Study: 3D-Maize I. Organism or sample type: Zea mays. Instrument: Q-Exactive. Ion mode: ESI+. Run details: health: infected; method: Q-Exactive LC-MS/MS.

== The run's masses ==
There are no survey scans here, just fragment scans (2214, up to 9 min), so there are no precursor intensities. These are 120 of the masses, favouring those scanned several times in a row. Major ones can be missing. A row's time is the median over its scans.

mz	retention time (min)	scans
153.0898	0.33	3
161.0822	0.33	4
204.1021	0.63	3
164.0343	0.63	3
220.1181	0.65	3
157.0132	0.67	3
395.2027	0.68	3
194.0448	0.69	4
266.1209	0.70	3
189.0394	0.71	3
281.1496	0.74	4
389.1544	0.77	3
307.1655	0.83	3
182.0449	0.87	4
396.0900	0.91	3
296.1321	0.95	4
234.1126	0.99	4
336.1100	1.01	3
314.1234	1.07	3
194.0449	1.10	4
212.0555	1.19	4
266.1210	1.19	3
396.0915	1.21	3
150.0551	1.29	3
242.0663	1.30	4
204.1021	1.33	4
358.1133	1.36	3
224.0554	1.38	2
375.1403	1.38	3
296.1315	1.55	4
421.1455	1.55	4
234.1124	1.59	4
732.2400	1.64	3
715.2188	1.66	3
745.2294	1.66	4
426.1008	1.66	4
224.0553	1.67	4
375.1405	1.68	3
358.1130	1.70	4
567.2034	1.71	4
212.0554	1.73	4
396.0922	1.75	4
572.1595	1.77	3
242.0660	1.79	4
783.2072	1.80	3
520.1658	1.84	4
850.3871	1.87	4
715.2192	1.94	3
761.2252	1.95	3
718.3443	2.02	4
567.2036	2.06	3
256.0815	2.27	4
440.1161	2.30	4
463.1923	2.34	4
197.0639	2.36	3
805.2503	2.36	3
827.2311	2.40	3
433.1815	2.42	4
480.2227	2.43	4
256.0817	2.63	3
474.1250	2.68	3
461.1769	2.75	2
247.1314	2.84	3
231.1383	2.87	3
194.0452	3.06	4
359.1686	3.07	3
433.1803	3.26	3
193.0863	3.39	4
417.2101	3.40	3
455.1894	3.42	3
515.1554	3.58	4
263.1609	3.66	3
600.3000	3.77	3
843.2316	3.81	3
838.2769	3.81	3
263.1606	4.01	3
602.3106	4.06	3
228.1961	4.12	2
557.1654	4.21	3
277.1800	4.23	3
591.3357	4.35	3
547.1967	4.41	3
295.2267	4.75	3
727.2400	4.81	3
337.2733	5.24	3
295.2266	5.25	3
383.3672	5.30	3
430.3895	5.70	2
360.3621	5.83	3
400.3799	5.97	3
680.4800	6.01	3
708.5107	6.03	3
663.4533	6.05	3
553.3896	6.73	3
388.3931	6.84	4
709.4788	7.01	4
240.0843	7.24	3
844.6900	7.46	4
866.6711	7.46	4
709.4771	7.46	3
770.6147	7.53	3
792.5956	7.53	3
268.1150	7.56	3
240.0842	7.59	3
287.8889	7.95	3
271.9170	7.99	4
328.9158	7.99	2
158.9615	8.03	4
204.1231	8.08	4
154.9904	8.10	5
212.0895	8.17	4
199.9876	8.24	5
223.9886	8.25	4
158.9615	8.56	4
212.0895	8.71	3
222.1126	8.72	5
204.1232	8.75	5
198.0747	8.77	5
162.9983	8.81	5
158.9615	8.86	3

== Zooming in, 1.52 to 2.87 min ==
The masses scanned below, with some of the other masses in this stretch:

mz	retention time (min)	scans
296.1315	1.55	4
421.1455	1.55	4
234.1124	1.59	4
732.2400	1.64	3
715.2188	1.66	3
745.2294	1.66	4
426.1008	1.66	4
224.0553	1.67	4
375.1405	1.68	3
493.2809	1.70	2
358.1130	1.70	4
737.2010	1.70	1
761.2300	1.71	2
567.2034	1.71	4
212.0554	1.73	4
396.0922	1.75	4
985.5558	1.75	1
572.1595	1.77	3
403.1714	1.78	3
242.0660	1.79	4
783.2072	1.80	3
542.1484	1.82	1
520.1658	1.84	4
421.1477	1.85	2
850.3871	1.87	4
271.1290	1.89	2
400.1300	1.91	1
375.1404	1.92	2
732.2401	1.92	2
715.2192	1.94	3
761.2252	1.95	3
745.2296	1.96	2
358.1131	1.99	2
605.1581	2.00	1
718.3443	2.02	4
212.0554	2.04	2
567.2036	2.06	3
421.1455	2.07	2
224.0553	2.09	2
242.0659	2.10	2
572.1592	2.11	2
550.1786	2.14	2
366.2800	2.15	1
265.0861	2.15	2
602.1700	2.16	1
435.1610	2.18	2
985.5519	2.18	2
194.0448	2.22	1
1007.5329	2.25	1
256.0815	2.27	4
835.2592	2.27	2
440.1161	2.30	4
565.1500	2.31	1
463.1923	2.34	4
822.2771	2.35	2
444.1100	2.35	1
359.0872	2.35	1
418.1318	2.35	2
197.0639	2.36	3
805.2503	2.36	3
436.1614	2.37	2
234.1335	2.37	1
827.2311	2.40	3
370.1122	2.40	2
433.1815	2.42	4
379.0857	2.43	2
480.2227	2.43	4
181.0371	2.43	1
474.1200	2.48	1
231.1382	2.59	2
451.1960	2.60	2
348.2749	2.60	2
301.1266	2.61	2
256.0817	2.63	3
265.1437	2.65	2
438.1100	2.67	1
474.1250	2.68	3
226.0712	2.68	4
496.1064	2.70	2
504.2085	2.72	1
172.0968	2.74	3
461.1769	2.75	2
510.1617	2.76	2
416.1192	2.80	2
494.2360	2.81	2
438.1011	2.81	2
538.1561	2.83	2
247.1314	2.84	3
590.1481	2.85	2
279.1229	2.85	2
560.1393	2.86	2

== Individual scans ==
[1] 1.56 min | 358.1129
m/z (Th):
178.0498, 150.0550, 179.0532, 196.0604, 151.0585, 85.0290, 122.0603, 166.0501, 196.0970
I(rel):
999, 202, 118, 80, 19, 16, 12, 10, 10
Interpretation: Likely HMBOA + O-Hex, COc1ccc2c(c1)OC(OC1OC(CO)C(O)C(O)C1O)C(=O)N2 or a close isomer (C15H19NO9, [M+H]+).
Annotated peaks: 150.0550: C8H8NO2+ | 178.0498: C9H8NO3+ loss of C6H12O6 | 196.0604: C9H10NO4+ loss of C6H10O5

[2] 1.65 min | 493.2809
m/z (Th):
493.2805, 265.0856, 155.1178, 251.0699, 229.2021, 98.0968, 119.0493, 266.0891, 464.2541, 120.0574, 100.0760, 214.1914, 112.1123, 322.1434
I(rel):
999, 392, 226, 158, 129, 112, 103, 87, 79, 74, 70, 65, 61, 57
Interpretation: [M+H]+ of C28H36N4O4; a weak lead is O=C1C2c3cc(ccc3OC2c2ccc(O)cc2)C2CC(O)=NCCCN1CCCCNCCCN2 or something close to it. Likely class: 2-arylbenzofuran flavonoids.
Annotated peaks: 98.0968: C6H12N+ | 100.0760: C5H10NO+ | 112.1123: C7H14N+ | 119.0493: C8H7O+ | 120.0574: C8H8O+• | 155.1178: C8H15N2O+ | 214.1914: C11H24N3O+ | 229.2021: C11H25N4O+ | 251.0699: C16H11O3+ | 265.0856: C17H13O3+ | 464.2541: C27H34N3O4+ loss of CH3N | 493.2805: precursor
Structure candidates for C28H36N4O4 [M+H]+, most likely first: O=C1C2c3cc(ccc3OC2c2ccc(O)cc2)C2CC(O)=NCCCN1CCCCNCCCN2 (0.35) | O=C1CC2NCCCNCCCCN(CCCN1)C(=O)C=Cc1ccc(O)c(c1)Oc1ccc2cc1 (0.12) | O=C1CC2NCCCNCCCCN(CCCN1)C(=O)C1c3c(cccc32)OC1c1ccc(O)cc1 (0.11) | O=C1CC2NCCCCNCCCN(CCCN1)C(=O)C1c3cc2ccc3OC1c1ccc(O)cc1 (0.06) | other (0.36)

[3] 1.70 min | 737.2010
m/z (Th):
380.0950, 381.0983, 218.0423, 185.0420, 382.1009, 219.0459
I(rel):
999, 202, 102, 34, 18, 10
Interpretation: Appears at about the same time as scan 1, and together they fit one molecule, C15H19NO9, as [M+H]+ there and [2M+Na]+ here. So this ion is probably C30H38N2NaO18+.
Annotated peaks: 218.0423: C9H9NNaO4+ | 380.0950: C15H19NNaO9+

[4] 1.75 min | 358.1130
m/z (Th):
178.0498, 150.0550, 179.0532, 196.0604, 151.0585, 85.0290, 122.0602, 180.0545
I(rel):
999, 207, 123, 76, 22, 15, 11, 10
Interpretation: Likely HMBOA + O-Hex, COc1ccc2c(c1)OC(OC1OC(CO)C(O)C(O)C1O)C(=O)N2 or a close isomer (C15H19NO9, [M+H]+).
Annotated peaks: 150.0550: C8H8NO2+ | 178.0498: C9H8NO3+ loss of C6H12O6 | 196.0604: C9H10NO4+ loss of C6H10O5

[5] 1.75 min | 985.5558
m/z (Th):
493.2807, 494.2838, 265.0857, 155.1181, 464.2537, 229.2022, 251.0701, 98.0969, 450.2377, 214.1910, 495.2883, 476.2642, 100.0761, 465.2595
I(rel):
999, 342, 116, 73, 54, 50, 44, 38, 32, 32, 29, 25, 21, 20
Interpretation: Best ion formula, uncertain: C56H73N8O8+.
Annotated peaks: 155.1181: C8H15N2O+ | 229.2022: C11H25N4O+ | 251.0701: C16H11O3+

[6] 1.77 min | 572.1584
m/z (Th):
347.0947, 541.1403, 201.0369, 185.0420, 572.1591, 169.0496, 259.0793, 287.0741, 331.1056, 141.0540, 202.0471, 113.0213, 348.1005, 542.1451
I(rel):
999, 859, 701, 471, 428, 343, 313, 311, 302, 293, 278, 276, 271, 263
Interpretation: Best ion formula, uncertain: C22H31NNaO15+.
Annotated peaks: 113.0213: C3H6NaO3+ | 141.0540: C7H9O3+ | 169.0496: C8H9O4+ | 185.0420: C6H10NaO5+ | 201.0369: C6H10NaO6+ | 202.0471: C9H9NNaO3+ | 259.0793: C9H16NaO7+ | 287.0741: C10H16NaO8+ | 347.0947: C12H20NaO10+ | 541.1403: C21H28NNaO14+• | 572.1591: precursor

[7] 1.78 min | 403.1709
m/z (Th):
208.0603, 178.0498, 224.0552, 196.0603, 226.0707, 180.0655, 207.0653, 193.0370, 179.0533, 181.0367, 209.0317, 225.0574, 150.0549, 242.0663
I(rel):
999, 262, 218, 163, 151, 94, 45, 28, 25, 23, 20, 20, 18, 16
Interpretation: Best ion formula, uncertain: C17H27N2O9+. A better scan would help confirm this.
Annotated peaks: 178.0498: C9H8NO3+ | 180.0655: C9H10NO3+ | 196.0603: C9H10NO4+ | 207.0653: C11H11O4+ loss of C6H16N2O5 | 208.0603: C10H10NO4+ loss of C7H17NO5 | 224.0552: C10H10NO5+ loss of C7H17NO4 | 226.0707: C10H12NO5+ loss of C7H15NO4

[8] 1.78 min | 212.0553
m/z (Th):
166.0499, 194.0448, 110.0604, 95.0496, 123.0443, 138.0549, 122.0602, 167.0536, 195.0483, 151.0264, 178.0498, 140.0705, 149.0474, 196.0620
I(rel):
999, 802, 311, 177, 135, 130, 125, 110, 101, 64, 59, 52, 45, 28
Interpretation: Likely DIMBOA, COc1ccc2c(c1)OC(O)C(=O)N2O (C9H9NO5, [M+H]+). Likely class: Benzoxazines.
Annotated peaks: 95.0496: C6H7O+ loss of C3H3NO4 | 110.0604: C6H8NO+ loss of C3H2O4 | 122.0602: C7H8NO+ loss of C2H2O4 | 123.0443: C7H7O2+ loss of C2H3NO3 | 138.0549: C7H8NO2+ loss of C2H2O3 | 140.0705: C7H10NO2+ loss of C2O3 | 166.0499: C8H8NO3+ loss of CH2O2 | 194.0448: C9H8NO4+ loss of H2O
Structure candidates for C9H9NO5 [M+H]+, most likely first: DIMBOA, COc1ccc2c(c1)OC(O)C(=O)N2O (0.79) | other (0.21)

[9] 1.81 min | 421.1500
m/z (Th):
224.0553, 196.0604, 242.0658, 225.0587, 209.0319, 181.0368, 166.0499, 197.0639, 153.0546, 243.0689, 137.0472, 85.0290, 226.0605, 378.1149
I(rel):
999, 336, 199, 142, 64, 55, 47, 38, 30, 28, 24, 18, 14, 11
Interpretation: Candidate ion formulas, none certain: C22H21N4O5+, score 0.39. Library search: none.

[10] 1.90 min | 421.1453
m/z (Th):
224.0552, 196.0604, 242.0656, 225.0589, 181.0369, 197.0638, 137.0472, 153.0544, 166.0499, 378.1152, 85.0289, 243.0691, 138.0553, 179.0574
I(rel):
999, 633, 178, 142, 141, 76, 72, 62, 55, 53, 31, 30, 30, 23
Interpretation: Likely COc1ccc2c(c1OC)OC(OC1OC(CO)C(O)C(O)C1O)C(=O)N2O or a close isomer (C16H21NO11, [M+NH4]+).
Annotated peaks: 153.0544: C8H9O3+ | 166.0499: C8H8NO3+ | 181.0369: C8H7NO4+• | 196.0604: C9H10NO4+ | 224.0552: C10H10NO5+ loss of C6H15NO6 | 242.0656: C10H12NO6+ loss of C6H13NO5

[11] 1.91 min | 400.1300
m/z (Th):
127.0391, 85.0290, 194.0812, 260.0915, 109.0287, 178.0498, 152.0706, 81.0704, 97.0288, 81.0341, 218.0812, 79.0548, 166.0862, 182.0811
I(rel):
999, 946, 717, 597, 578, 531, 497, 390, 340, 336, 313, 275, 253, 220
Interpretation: Small ions: 127.0391 C6H7O3+, 109.0287 C6H5O2+, 97.0288 C5H5O2+, 85.0290 C4H5O2+, 81.0704 C6H9+, 81.0341 C5H5O+, 79.0548 C6H7+. Candidate ion formulas, none certain: C22H23ClNO4+, score 0.20; C23H18N3O4+, score 0.17. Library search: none.

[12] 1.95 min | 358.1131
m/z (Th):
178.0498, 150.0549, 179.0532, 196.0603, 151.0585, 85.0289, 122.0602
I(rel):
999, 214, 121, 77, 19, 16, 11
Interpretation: Likely HMBOA + O-Hex, COc1ccc2c(c1)OC(OC1OC(CO)C(O)C(O)C1O)C(=O)N2 or a close isomer (C15H19NO9, [M+H]+).
Annotated peaks: 150.0549: C8H8NO2+ | 178.0498: C9H8NO3+ loss of C6H12O6 | 196.0603: C9H10NO4+ loss of C6H10O5

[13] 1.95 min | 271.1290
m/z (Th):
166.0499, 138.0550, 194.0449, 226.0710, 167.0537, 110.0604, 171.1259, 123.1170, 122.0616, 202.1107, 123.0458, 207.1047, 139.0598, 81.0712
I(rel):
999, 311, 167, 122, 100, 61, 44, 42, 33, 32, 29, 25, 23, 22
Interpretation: Best ion formula, uncertain: C12H19N2O5+.
Annotated peaks: 110.0604: C6H8NO+ loss of C6H11NO4 | 123.1170: C9H15+ loss of C3H4N2O5 | 138.0550: C7H8NO2+ loss of C5H11NO3 | 166.0499: C8H8NO3+ loss of C4H11NO2 | 194.0449: C9H8NO4+ | 226.0710: C10H12NO5+ loss of C2H7N
Structure candidates for C12H15NO5 [M+NH4]+, most likely first: CCOC1Oc2cc(OC)ccc2N(OC)C1=O (in silico) (0.11) | other (0.89)

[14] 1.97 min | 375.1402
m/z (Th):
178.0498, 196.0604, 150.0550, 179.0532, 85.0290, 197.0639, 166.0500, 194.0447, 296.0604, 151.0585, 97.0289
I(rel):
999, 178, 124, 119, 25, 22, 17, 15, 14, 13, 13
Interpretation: Appears at about the same time as scan 12, and the two masses fit one molecule, C15H19NO9, as [M+H]+ there and [M+NH4]+ here. Likely HMBOA + O-Hex, COc1ccc2c(c1)OC(OC1OC(CO)C(O)C(O)C1O)C(=O)N2 or a close isomer (C15H19NO9, [M+NH4]+).
Annotated peaks: 150.0550: C8H8NO2+ | 178.0498: C9H8NO3+ loss of C6H15NO6 | 196.0604: C9H10NO4+ loss of C6H13NO5

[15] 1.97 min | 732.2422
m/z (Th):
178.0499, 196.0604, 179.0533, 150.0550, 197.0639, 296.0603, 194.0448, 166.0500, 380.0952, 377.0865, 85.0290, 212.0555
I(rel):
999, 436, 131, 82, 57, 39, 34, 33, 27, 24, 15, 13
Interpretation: Best ion formula, uncertain: C30H42N3O18+. Another ion of the same compound would help confirm this.
Annotated peaks: 150.0550: C8H8NO2+ | 178.0499: C9H8NO3+ | 196.0604: C9H10NO4+

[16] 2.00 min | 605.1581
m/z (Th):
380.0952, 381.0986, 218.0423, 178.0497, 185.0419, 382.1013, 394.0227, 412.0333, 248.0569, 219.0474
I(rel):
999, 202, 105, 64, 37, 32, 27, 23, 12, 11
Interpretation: Best ion formula, uncertain: C22H34KN2O15+. Another ion of the same compound would help confirm this.
Annotated peaks: 178.0497: C9H8NO3+ | 218.0423: C6H13KNO5+ | 380.0952: C12H23KNO10+

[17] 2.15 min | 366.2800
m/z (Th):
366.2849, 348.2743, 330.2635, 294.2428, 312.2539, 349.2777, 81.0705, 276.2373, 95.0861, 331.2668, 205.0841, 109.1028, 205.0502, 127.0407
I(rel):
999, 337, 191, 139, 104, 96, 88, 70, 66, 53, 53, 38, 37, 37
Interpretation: Small ions: 95.0861 C7H11+, 81.0705 C6H9+. No confident formula. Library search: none.

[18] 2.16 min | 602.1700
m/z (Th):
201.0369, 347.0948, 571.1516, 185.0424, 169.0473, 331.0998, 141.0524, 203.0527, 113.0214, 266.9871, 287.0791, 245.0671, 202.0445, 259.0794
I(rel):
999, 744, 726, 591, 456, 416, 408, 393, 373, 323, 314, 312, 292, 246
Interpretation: Ion C23H33NNaO16+, likely [M+Na]+ of C23H33NO16; structure open. Another ion of the same compound would help confirm this.
Annotated peaks: 113.0214: C3H6NaO3+ | 141.0524: C5H10NaO3+ | 169.0473: C6H10NaO4+ | 185.0424: C6H10NaO5+ | 201.0369: C6H10NaO6+ | 203.0527: C6H12NaO6+ | 245.0671: C10H13O7+ | 259.0794: C9H16NaO7+ | 266.9871: C6H5NO11+• | 287.0791: C15H13NO5+• | 331.0998: C12H20NaO9+ | 347.0948: C12H20NaO10+ | 571.1516: C22H30NNaO15+•

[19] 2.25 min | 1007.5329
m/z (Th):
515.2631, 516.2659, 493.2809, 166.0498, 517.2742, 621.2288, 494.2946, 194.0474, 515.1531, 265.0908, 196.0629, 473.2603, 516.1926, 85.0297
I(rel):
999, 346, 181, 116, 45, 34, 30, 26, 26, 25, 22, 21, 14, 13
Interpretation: Ion C56H72N8NaO8+, likely [2M+Na]+ of C28H36N4O4; structure open. Another ion of the same compound would help confirm this.
Annotated peaks: 166.0498: C8H8NO3+

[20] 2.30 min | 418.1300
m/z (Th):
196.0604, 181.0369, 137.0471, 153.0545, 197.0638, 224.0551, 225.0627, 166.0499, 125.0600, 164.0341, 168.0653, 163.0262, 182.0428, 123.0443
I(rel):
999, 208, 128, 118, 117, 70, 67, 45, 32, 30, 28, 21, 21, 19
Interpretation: Candidate ion formulas, none certain: C19H25NNaO6S+, score 0.09. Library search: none.

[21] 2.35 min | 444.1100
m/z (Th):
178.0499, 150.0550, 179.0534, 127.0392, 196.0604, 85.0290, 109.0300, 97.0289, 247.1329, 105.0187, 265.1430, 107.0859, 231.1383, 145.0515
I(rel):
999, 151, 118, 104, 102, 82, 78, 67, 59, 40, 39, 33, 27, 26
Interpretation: Small ions: 127.0392 C6H7O3+, 97.0289 C5H5O2+, 85.0290 C4H5O2+. No confident formula. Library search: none.

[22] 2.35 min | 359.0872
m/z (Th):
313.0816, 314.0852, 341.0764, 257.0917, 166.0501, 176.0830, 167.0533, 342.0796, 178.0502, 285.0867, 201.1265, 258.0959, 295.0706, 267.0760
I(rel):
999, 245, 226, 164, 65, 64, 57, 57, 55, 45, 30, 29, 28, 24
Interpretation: Losses from the precursor: H2O to 341.0764, CH2O2 to 313.0816. Candidate ion formulas, none certain: C18H16FN2O3S+, score 0.50. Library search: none.

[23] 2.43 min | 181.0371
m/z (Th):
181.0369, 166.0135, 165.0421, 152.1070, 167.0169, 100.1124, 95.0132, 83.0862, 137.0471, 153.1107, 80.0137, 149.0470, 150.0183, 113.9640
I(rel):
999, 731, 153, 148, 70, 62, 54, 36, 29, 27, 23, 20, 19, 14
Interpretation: Probably not a sample metabolite as such: calcium adduct ion, CaC2H11N3O4+.

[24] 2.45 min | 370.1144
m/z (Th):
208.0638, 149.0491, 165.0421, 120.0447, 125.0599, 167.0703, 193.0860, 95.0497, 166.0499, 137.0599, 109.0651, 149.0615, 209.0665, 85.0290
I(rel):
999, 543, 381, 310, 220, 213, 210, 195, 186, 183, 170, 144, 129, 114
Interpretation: Ion C16H20NO9+, likely [M+H]+ of C16H19NO9; structure open.
Annotated peaks: 85.0290: C4H5O2+ | 95.0497: C6H7O+ | 109.0651: C7H9O+ | 120.0447: C7H6NO+ | 125.0599: C7H9O2+ | 137.0599: C8H9O2+ | 165.0421: C8H7NO3+• | 166.0499: C8H8NO3+ | 167.0703: C9H11O3+ | 193.0860: C11H13O3+ loss of C5H7NO6

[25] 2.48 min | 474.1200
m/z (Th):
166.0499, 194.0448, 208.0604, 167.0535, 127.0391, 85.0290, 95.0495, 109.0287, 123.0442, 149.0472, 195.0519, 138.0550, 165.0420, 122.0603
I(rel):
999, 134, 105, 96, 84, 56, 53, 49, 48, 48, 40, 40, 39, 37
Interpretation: Small ions: 127.0391 C6H7O3+, 95.0495 C6H7O+, 85.0290 C4H5O2+. No confident formula. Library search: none.

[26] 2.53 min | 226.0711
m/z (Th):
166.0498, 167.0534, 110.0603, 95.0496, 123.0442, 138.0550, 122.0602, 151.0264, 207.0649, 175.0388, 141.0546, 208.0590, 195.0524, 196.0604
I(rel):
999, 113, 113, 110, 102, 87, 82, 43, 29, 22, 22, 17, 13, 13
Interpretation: Formula C10H11NO5, ion [M+H]+. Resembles HDMBOA (COc1ccc2c(c1)OC(O)C(=O)N2OC) but not peak for peak; possibly an isomer. (Organoheterocyclic compounds > Benzoxazines).
Annotated peaks: 110.0603: C6H8NO+ loss of C4H4O4 | 122.0602: C7H8NO+ loss of C3H4O4 | 138.0550: C7H8NO2+ loss of C3H4O3 | 166.0498: C8H8NO3+ loss of C2H4O2

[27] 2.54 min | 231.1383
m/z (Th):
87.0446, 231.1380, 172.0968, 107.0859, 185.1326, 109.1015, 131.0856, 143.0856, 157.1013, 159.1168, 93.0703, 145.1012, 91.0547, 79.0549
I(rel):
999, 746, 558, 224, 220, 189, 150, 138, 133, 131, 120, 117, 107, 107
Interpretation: The ion is C15H19O2+.
Annotated peaks: 79.0549: C6H7+ loss of C9H12O2 | 87.0446: C4H7O2+ loss of C11H12 | 91.0547: C7H7+ loss of C8H12O2 | 93.0703: C7H9+ loss of C8H10O2 | 107.0859: C8H11+ loss of C7H8O2 | 109.1015: C8H13+ loss of C7H6O2 | 131.0856: C10H11+ loss of C5H8O2 | 143.0856: C11H11+ loss of C4H8O2 | 145.1012: C11H13+ loss of C4H6O2 | 157.1013: C12H13+ loss of C3H6O2 | 159.1168: C12H15+ loss of C3H4O2 | 185.1326: C14H17+ loss of CH2O2 | 231.1380: precursor
Structure candidates, most likely first: Dehydrocostus lactone, C=C1C(=O)OC2C1CCC(=C)C1CCC(=C)C12 as [M+H]+ (0.08) | Atractylenolide III, C=C1CCCC2(C)CC3(O)OC(=O)C(C)=C3CC12 as [M+H-H2O]+ (0.04) | C=C1C(=O)OC2C1CCC1(C)C3CC3C(=C)C21 as [M+H]+ (0.03) | other (0.85)

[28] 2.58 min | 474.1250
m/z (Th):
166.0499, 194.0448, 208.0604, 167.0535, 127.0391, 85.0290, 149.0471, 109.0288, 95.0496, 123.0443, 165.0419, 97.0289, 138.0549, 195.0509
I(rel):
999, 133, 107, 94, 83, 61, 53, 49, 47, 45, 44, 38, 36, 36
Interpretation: The ion is C19H24NO13+. Likely class: Organooxygen compounds.
Annotated peaks: 85.0290: C4H5O2+ | 95.0496: C6H7O+ | 109.0288: C6H5O2+ | 123.0443: C7H7O2+ | 127.0391: C6H7O3+ | 166.0499: C8H8NO3+ | 194.0448: C9H8NO4+ | 208.0604: C10H10NO4+

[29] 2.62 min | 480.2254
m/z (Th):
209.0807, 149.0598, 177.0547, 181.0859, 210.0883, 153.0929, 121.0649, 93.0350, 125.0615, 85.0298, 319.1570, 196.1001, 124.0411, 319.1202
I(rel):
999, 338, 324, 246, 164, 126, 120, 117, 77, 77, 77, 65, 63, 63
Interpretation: Ion C24H34NO9+, likely [M+NH4]+ of C24H30O9; structure open.
Annotated peaks: 121.0649: C8H9O+ | 149.0598: C9H9O2+ | 177.0547: C10H9O3+ | 181.0859: C10H13O3+ | 209.0807: C11H13O4+ | 210.0883: C11H14O4+•

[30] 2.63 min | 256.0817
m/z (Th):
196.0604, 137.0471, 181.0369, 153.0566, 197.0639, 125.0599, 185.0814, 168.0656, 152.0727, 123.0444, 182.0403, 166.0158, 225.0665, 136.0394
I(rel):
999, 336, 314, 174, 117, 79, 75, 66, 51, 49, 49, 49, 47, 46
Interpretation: Ion C11H14NO6+, likely [M+H]+ of C11H13NO6; structure open.
Annotated peaks: 123.0444: C7H7O2+ loss of C4H7NO4 | 125.0599: C7H9O2+ loss of C4H5NO4 | 136.0394: C7H6NO2+ loss of C4H8O4 | 137.0471: C7H7NO2+• | 168.0656: C8H10NO3+ loss of C3H4O3 | 181.0369: C8H7NO4+• | 185.0814: C9H13O4+ loss of C2HNO2 | 196.0604: C9H10NO4+ loss of C2H4O2

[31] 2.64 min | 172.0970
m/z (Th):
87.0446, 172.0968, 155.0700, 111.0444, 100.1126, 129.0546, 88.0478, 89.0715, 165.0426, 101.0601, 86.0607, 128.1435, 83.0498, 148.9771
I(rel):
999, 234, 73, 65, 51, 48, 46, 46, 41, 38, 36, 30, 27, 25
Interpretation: The ion is C8H14NO3+.
Annotated peaks: 87.0446: C4H7O2+ loss of C4H7NO | 100.1126: C6H14N+ loss of C2O3 | 111.0444: C6H7O2+ loss of C2H7NO | 129.0546: C6H9O3+ loss of C2H5N | 155.0700: C8H11O3+ loss of NH3 | 172.0968: precursor

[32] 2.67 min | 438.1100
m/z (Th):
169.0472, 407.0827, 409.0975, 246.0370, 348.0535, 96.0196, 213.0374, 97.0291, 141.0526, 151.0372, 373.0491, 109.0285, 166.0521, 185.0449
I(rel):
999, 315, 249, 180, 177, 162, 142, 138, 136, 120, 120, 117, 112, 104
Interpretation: Small ions: 109.0285 C6H5O2+, 97.0291 C5H5O2+, 96.0196 C3H2N3O+. No confident formula. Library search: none.

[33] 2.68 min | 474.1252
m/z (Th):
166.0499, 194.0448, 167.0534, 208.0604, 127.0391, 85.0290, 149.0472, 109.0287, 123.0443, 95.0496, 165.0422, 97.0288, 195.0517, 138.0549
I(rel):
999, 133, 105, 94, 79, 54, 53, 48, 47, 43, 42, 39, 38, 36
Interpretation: The ion is C19H24NO13+. Likely class: Organooxygen compounds.
Annotated peaks: 85.0290: C4H5O2+ | 95.0496: C6H7O+ | 109.0287: C6H5O2+ | 123.0443: C7H7O2+ | 127.0391: C6H7O3+ | 166.0499: C8H8NO3+ | 194.0448: C9H8NO4+ | 208.0604: C10H10NO4+

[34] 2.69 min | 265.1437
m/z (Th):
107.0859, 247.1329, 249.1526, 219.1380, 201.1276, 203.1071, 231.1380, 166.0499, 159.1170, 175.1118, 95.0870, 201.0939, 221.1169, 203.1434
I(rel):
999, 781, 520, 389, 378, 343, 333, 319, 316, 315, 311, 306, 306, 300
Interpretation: Losses from the precursor: H2O to 247.1329, CH2O2 to 219.1380, CH2O2 + H2O to 201.1276. Small ions: 159.1170 C12H15+, 107.0859 C8H11+. No confident formula. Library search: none.

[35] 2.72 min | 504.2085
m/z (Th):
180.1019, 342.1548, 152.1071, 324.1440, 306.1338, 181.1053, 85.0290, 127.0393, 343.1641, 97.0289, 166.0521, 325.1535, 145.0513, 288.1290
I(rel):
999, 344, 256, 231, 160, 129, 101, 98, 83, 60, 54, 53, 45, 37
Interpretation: Losses from the precursor: C6H10O5 to 342.1548, C12H20O10 to 180.1019. Small ions: 127.0393 C6H7O3+, 97.0289 C5H5O2+, 85.0290 C4H5O2+. No confident formula. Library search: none.

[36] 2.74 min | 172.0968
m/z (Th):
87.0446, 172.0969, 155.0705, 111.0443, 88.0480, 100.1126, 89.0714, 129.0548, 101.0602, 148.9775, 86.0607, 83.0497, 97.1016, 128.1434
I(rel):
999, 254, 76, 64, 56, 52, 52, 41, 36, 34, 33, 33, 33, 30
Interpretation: The ion is C8H14NO3+.
Annotated peaks: 87.0446: C4H7O2+ loss of C4H7NO | 100.1126: C6H14N+ loss of C2O3 | 111.0443: C6H7O2+ loss of C2H7NO | 129.0548: C6H9O3+ loss of C2H5N | 155.0705: C8H11O3+ loss of NH3 | 172.0969: precursor

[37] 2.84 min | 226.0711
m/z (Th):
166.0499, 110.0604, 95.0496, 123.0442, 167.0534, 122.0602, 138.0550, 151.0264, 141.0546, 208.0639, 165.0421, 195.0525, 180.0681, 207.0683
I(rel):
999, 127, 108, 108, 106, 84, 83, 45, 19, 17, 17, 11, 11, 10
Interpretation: The ion is C10H12NO5+.
Annotated peaks: 95.0496: C6H7O+ loss of C4H5NO4 | 110.0604: C6H8NO+ loss of C4H4O4 | 122.0602: C7H8NO+ loss of C3H4O4 | 123.0442: C7H7O2+ loss of C3H5NO3 | 138.0550: C7H8NO2+ loss of C3H4O3 | 166.0499: C8H8NO3+ loss of C2H4O2

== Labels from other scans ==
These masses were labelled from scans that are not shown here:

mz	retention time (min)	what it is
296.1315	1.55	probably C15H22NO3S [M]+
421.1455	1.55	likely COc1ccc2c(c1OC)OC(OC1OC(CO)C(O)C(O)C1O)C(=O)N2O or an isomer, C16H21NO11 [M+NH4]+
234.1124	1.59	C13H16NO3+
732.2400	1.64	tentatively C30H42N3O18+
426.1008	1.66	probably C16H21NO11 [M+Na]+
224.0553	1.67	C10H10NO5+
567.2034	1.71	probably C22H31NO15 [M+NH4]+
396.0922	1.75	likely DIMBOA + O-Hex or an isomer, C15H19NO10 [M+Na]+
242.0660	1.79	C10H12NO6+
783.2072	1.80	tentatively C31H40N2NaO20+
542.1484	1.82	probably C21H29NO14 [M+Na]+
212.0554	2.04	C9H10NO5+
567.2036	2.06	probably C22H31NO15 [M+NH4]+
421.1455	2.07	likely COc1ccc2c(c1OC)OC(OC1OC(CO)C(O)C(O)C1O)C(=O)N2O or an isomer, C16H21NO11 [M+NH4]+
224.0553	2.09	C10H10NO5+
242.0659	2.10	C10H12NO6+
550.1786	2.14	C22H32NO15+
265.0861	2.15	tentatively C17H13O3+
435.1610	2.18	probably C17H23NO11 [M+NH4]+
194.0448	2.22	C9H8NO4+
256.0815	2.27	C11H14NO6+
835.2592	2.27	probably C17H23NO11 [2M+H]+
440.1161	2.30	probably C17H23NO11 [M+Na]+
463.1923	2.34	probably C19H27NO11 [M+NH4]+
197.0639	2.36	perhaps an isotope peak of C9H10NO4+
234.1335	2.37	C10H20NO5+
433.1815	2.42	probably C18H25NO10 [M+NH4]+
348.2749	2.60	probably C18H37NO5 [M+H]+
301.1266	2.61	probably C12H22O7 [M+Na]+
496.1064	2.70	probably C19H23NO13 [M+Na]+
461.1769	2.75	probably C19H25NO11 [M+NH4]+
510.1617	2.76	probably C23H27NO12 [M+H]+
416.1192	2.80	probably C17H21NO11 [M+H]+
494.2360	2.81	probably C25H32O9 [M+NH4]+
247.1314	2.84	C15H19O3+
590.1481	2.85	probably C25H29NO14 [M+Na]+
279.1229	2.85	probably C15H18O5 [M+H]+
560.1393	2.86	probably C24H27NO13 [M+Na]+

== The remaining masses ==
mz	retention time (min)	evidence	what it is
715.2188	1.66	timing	probably [2M+H]+ of the molecule that gives 358.1130 (likely HMBOA + O-Hex or an isomer)
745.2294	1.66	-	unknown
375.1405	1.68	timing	probably [M+NH4]+ of the molecule that gives 358.1130 (likely HMBOA + O-Hex or an isomer)
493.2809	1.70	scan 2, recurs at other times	tentatively O=C1C2c3cc(ccc3OC2c2ccc(O)cc2)C2CC(O)=NCCCN1CCCCNCCCN2 or an isomer, C28H36N4O4 [M+H]+ (perhaps background, or a peak's tail)
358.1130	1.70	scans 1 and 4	likely HMBOA + O-Hex or an isomer, C15H19NO9 [M+H]+
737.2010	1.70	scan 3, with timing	probably [2M+Na]+ of the molecule that gives 358.1130 (likely HMBOA + O-Hex or an isomer)
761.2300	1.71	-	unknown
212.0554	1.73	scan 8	likely DIMBOA, C9H9NO5 [M+H]+
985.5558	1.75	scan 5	tentatively C56H73N8O8+
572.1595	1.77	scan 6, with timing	probably [M+Na]+ of the molecule that gives 567.2034 (C22H31NO15)
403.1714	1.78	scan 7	tentatively C17H27N2O9+
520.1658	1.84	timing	probably [M+H]+ of the molecule that gives 542.1484 (C21H29NO14)
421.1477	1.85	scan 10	likely COc1ccc2c(c1OC)OC(OC1OC(CO)C(O)C(O)C1O)C(=O)N2O or an isomer, C16H21NO11 [M+NH4]+
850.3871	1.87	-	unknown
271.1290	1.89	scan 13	tentatively C12H19N2O5+
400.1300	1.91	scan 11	unknown
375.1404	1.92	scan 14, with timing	probably [M+NH4]+ of the molecule that gives 358.1131 (likely HMBOA + O-Hex or an isomer)
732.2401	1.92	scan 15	tentatively C30H42N3O18+
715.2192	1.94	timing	probably [2M+H]+ of the molecule that gives 358.1131 (likely HMBOA + O-Hex or an isomer)
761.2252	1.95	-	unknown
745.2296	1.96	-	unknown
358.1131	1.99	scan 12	likely HMBOA + O-Hex or an isomer, C15H19NO9 [M+H]+
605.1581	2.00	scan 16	tentatively C22H34KN2O15+
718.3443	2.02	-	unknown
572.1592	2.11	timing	probably [M+Na]+ of the molecule that gives 567.2036 (C22H31NO15)
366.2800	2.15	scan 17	unknown
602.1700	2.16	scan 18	probably C23H33NO16 [M+Na]+
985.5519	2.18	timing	probably [2M+H]+ of the molecule that gives 1007.5329 (C28H36N4O4)
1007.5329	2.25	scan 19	probably C28H36N4O4 [2M+Na]+
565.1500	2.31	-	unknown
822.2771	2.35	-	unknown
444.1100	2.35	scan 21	unknown
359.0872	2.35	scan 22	unknown
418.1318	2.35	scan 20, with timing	probably [M+H]+ of the molecule that gives 835.2592 (C17H23NO11)
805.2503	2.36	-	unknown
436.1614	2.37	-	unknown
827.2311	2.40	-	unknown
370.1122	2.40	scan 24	probably C16H19NO9 [M+H]+
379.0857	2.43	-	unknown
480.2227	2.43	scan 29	probably C24H30O9 [M+NH4]+
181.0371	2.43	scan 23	probably a calcium adduct ion
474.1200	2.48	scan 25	unknown
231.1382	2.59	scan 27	C15H19O2+
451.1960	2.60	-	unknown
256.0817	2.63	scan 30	probably C11H13NO6 [M+H]+
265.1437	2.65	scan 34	unknown
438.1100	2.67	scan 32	unknown
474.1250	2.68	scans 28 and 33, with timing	probably [M+H]+ of the molecule that gives 496.1064 (C19H23NO13)
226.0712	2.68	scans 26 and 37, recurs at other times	tentatively HDMBOA or an isomer, C10H11NO5 [M+H]+ (perhaps background, or a peak's tail)
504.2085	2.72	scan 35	unknown
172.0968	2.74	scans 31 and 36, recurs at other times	C8H14NO3+ (perhaps background, or a peak's tail)
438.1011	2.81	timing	probably [M+Na]+ of the molecule that gives 416.1192 (C17H21NO11)
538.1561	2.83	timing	probably [M+H]+ of the molecule that gives 560.1393 (C24H27NO13)

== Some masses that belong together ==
- At 1.70 min, 4 masses probably come from one molecule, likely HMBOA + O-Hex or an isomer (C15H19NO9): 358.1130 [M+H]+, 375.1405 [M+NH4]+, 715.2188 [2M+H]+ and 737.2010 [2M+Na]+.
- At 1.71 min, 2 masses probably come from one molecule, C22H31NO15: 567.2034 [M+NH4]+ and 572.1595 [M+Na]+.
- At 1.82 min, 2 masses probably come from one molecule, C21H29NO14: 542.1484 [M+Na]+ and 520.1658 [M+H]+.
- At 1.99 min, 3 masses probably come from one molecule, likely HMBOA + O-Hex or an isomer (C15H19NO9): 358.1131 [M+H]+, 375.1404 [M+NH4]+ and 715.2192 [2M+H]+.
- At 2.06 min, 2 masses probably come from one molecule, C22H31NO15: 567.2036 [M+NH4]+ and 572.1592 [M+Na]+.
- At 2.25 min, 2 masses probably come from one molecule, C28H36N4O4: 1007.5329 [2M+Na]+ and 985.5519 [2M+H]+.
- At 2.27 min, 2 masses probably come from one molecule, C17H23NO11: 835.2592 [2M+H]+ and 418.1318 [M+H]+.
- At 2.70 min, 2 masses probably come from one molecule, C19H23NO13: 496.1064 [M+Na]+ and 474.1250 [M+H]+.
- At 2.80 min, 2 masses probably come from one molecule, C17H21NO11: 416.1192 [M+H]+ and 438.1011 [M+Na]+.
- At 2.86 min, 2 masses probably come from one molecule, C24H27NO13: 560.1393 [M+Na]+ and 538.1561 [M+H]+.